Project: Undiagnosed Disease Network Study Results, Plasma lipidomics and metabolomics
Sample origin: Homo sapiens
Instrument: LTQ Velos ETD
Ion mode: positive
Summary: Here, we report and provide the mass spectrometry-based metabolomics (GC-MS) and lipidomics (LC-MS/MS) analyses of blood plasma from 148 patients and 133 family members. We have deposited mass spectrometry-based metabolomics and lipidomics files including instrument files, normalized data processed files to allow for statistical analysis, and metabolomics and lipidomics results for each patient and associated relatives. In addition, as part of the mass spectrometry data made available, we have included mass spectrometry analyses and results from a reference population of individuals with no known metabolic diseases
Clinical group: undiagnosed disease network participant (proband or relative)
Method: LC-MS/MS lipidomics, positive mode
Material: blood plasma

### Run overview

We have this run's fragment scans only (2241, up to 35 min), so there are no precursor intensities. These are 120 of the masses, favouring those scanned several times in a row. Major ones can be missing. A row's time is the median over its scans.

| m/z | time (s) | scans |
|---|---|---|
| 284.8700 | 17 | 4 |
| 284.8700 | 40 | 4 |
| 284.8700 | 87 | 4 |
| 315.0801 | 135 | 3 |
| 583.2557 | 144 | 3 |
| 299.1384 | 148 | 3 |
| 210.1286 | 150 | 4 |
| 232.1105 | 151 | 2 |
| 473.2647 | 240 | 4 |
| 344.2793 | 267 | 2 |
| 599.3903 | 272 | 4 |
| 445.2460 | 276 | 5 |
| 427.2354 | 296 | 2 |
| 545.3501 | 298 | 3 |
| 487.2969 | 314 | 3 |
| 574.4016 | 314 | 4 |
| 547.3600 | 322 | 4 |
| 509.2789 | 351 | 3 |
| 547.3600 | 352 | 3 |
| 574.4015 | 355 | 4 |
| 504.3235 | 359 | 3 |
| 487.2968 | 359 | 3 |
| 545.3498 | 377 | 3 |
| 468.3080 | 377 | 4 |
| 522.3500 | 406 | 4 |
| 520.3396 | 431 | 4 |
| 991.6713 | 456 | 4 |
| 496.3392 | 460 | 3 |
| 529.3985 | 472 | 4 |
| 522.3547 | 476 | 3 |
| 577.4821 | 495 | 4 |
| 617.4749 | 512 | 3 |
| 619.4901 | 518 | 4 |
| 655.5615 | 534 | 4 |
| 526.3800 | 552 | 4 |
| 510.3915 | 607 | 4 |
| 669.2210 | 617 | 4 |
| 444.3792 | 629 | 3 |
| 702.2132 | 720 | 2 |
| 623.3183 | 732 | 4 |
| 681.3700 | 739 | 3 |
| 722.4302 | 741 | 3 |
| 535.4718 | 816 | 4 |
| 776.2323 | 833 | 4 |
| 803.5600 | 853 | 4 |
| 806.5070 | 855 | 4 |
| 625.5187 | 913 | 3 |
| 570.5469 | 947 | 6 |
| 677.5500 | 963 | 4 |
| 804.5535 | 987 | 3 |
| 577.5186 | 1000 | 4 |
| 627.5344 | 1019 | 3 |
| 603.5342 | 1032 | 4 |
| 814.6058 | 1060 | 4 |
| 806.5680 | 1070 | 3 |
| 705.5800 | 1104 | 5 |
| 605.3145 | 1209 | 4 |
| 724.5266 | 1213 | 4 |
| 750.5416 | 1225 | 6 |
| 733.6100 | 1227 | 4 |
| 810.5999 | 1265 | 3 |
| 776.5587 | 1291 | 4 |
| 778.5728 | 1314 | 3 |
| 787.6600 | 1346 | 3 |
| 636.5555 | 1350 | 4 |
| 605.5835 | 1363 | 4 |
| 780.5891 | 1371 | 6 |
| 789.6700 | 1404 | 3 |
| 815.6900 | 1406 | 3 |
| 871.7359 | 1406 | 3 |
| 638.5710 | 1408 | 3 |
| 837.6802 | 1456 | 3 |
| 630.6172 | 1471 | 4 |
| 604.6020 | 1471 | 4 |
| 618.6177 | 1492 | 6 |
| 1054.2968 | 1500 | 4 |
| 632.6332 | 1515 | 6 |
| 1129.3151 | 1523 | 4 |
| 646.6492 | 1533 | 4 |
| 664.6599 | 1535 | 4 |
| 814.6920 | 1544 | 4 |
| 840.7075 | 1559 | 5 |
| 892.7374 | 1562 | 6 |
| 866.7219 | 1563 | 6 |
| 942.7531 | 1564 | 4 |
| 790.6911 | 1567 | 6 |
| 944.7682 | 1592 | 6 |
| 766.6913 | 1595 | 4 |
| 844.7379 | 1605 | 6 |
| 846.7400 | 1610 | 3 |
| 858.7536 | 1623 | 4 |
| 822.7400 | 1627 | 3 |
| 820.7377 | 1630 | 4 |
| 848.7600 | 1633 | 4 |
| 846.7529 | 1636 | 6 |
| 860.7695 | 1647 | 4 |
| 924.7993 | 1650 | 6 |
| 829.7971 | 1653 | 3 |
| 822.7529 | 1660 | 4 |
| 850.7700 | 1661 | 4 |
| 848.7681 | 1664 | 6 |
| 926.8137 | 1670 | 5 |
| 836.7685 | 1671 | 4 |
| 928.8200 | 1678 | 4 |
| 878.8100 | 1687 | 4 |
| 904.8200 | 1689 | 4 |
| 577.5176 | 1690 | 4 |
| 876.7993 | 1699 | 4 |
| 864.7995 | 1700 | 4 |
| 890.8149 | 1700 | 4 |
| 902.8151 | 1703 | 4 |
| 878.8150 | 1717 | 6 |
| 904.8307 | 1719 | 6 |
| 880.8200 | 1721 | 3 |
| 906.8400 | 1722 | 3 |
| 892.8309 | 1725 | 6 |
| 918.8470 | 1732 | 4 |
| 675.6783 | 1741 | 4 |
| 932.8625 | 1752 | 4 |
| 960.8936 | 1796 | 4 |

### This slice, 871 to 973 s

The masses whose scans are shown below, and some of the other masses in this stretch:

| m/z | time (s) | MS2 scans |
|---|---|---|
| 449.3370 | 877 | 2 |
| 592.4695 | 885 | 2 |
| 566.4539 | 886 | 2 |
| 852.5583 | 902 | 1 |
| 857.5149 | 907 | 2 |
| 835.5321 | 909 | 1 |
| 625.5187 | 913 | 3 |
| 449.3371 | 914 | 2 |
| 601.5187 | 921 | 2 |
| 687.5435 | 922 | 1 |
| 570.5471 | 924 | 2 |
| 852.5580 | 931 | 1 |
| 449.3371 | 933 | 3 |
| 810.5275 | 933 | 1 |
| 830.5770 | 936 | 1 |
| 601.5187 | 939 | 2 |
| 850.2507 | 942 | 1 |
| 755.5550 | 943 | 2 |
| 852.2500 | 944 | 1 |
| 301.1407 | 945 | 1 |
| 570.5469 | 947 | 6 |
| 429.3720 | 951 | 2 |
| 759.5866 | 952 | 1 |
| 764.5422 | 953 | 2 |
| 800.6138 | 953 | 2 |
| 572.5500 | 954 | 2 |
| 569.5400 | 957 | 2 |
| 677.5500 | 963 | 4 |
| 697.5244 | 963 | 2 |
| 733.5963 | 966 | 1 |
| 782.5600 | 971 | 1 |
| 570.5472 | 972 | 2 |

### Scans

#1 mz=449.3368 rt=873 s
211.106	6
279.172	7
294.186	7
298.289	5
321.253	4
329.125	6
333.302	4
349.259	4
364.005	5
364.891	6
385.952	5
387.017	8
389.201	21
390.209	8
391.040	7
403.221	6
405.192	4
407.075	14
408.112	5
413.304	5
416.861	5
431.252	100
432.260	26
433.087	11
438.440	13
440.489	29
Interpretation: Ion formula probably C26H45N2O4+. This scan alone may not settle the call. Much of the strong signal is not assigned to this ion.

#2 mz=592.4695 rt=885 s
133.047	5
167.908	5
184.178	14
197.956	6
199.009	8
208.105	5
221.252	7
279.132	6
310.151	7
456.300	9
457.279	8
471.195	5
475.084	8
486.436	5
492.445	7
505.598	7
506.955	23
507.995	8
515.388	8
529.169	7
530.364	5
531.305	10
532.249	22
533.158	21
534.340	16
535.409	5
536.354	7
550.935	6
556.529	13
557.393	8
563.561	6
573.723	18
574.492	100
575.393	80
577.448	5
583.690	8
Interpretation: Ion formula C32H67NO6P+; adduct and structure open. This scan alone may not settle the call. Much of the strong signal is not assigned to this ion.

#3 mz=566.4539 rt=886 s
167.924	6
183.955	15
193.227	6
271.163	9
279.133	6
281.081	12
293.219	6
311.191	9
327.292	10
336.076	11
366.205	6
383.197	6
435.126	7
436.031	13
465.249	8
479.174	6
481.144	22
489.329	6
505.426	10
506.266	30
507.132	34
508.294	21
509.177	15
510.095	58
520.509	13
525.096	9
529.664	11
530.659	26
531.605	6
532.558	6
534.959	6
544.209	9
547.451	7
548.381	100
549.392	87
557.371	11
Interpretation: Ion formula C30H65NO6P+; adduct and structure open. This scan alone may not settle the call. Much of the strong signal is not assigned to this ion.

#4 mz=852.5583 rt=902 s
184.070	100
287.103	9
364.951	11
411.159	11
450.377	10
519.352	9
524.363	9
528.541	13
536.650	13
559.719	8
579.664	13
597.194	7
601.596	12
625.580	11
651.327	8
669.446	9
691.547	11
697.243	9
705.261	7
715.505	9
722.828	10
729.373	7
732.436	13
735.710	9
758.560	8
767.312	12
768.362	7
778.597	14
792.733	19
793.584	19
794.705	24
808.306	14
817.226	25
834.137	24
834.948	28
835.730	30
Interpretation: Ion formula probably C43H83NO13P+. Another ion of the same compound would help confirm this.

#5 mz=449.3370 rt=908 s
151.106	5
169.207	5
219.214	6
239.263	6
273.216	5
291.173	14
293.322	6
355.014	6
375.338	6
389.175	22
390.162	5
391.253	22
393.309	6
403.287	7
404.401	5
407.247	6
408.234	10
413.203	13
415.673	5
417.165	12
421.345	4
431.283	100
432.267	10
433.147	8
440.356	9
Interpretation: Ion formula C26H45N2O4+; adduct and structure open. This scan alone may not settle the call. Much of the strong signal is not assigned to this ion.

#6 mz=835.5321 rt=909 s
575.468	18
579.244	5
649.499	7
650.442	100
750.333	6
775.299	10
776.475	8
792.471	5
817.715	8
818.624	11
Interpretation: Ion formula probably C48H76NaO10+. This scan alone may not settle the call.

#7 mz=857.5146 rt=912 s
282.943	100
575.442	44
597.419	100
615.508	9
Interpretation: Ion formula probably C43H79NaO13P+. This scan alone may not settle the call.

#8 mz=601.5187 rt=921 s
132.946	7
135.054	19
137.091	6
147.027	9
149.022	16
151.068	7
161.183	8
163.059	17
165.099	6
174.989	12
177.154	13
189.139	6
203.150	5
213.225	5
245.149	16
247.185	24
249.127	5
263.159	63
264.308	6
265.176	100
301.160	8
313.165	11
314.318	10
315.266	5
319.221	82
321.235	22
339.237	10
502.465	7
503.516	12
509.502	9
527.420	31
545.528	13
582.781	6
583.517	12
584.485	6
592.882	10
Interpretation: Ion formula probably C39H69O4+. This scan alone may not settle the call. Much of the strong signal is not assigned to this ion.

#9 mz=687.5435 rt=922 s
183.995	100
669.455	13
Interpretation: Ion formula C38H76N2O6P+; adduct and structure open. This scan alone may not settle the call.

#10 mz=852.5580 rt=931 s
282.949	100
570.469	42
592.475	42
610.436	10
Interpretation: Probably PI 34:2, C43H79O13P, as [M+NH4]+. Another ion of the same compound would help confirm this.
Annotated peaks:
282.949 C6H4O11P+

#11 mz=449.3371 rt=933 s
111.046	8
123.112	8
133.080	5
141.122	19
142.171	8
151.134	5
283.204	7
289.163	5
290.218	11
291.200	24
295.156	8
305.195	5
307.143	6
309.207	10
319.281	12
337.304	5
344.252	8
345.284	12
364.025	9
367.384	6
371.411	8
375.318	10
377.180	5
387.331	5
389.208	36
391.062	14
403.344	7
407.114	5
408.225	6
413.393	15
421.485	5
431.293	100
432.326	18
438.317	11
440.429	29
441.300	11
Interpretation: Ion formula probably C26H45N2O4+. This scan alone may not settle the call. Much of the strong signal is not assigned to this ion.

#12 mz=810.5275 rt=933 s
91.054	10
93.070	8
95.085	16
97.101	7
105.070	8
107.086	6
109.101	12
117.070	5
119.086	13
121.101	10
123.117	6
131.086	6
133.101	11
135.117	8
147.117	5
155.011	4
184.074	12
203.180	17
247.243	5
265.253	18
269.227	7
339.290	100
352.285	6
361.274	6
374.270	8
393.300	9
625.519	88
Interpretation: Fragments are those of a phosphatidylserine. Mass fits PS 38:5, C44H76NO10P, as [M+H]+. Sum composition; the individual chains are not resolved.
Annotated peaks:
393.300 C24H41O4+
374.270 C23H36NO3+
361.274 C23H37O3+
352.285 C21H38NO3+
339.290 C21H39O3+
269.227 C20H29+
265.253 C18H33O+
247.243 C18H31+
203.180 C15H23+
155.011 C3H8O5P+
147.117 C11H15+
135.117 C10H15+
133.101 C10H13+
131.086 C10H11+
123.117 C9H15+
121.101 C9H13+
119.086 C9H11+
117.070 C9H9+
109.101 C8H13+
107.086 C8H11+
105.070 C8H9+
97.101 C7H13+
95.085 C7H11+
93.070 C7H9+
91.054 C7H7+

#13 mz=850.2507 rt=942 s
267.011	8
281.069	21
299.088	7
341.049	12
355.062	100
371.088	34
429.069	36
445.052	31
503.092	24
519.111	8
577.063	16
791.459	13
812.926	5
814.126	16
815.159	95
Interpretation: Likely siloxane background ion. This scan alone may not settle the call.

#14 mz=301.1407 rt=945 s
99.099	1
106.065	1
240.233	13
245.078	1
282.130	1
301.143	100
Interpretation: Ion formula probably C16H22NaO4+.

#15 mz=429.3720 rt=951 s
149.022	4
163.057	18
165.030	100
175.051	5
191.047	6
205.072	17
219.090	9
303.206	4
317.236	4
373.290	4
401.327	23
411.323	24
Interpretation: Ion formula C29H49O2+; adduct and structure open. This scan alone may not settle the call. Much of the strong signal is not assigned to this ion.

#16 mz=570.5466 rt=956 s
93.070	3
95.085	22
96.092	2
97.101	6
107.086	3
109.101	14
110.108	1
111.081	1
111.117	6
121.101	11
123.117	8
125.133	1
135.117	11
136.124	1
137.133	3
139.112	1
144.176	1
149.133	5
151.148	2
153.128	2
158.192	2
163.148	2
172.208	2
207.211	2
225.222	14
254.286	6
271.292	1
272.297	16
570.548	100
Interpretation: By mass alone: 163.148 C12H19+, 153.128 C10H17O+, 151.148 C11H19+, 149.133 C11H17+, 139.112 C9H15O+, 137.133 C10H17+, 135.117 C10H15+, 123.117 C9H15+, 121.101 C9H13+, 111.117 C8H15+, 109.101 C8H13+, 107.086 C8H11+, 97.101 C7H13+, 95.085 C7H11+, 93.070 C7H9+. No confident formula. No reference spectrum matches.

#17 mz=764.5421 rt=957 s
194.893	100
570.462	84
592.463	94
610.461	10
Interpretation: Ion formula probably C40H79NO10P+. This scan alone may not settle the call.

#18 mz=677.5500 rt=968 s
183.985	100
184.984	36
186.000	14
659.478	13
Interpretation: Likely inorganic or metal-containing ion.

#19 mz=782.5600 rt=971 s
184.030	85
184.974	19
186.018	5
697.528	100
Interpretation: Ion formula probably C44H79NO8P+. What was isolated is the M+2 isotope of that ion.

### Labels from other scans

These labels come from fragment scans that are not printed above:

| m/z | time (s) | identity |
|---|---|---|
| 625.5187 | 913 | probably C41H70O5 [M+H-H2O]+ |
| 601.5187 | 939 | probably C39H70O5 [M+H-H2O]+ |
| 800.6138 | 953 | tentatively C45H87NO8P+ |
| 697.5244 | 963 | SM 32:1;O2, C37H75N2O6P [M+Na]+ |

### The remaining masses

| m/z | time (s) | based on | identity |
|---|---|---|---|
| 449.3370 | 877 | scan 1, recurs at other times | tentatively C26H45N2O4+ (the spectrum may be mixed) (perhaps background, or a peak's tail) |
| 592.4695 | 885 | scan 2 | probably C32H67NO6P+ (the spectrum may be mixed) |
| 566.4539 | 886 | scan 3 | probably C30H65NO6P+ (the spectrum may be mixed) |
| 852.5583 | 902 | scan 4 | tentatively C43H83NO13P+ |
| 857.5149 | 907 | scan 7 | tentatively C43H79NaO13P+ |
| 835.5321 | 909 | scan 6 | tentatively C48H76NaO10+ |
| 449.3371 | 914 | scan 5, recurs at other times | probably C26H45N2O4+ (the spectrum may be mixed) (perhaps background, or a peak's tail) |
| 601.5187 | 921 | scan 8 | tentatively C39H69O4+ (the spectrum may be mixed) |
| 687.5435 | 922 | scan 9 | probably C38H76N2O6P+ |
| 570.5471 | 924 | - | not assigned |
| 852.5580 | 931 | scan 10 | likely PI 34:2, C43H79O13P [M+NH4]+ |
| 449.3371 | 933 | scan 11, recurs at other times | tentatively C26H45N2O4+ (the spectrum may be mixed) (perhaps background, or a peak's tail) |
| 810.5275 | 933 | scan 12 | PS 38:5, C44H76NO10P [M+H]+ |
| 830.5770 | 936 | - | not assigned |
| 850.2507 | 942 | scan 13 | probably a siloxane background ion |
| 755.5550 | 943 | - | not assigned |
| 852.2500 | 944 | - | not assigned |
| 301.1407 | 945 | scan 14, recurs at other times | tentatively C16H22NaO4+ (perhaps background, or a peak's tail) |
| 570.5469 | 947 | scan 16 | not assigned |
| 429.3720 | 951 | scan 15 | probably C29H49O2+ (the spectrum may be mixed) |
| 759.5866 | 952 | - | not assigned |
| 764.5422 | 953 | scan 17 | tentatively C40H79NO10P+ |
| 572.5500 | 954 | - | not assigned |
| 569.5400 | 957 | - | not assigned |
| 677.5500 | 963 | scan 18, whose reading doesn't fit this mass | not assigned |
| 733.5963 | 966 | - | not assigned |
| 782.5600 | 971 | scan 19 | perhaps an isotope peak of C44H79NO8P+ |
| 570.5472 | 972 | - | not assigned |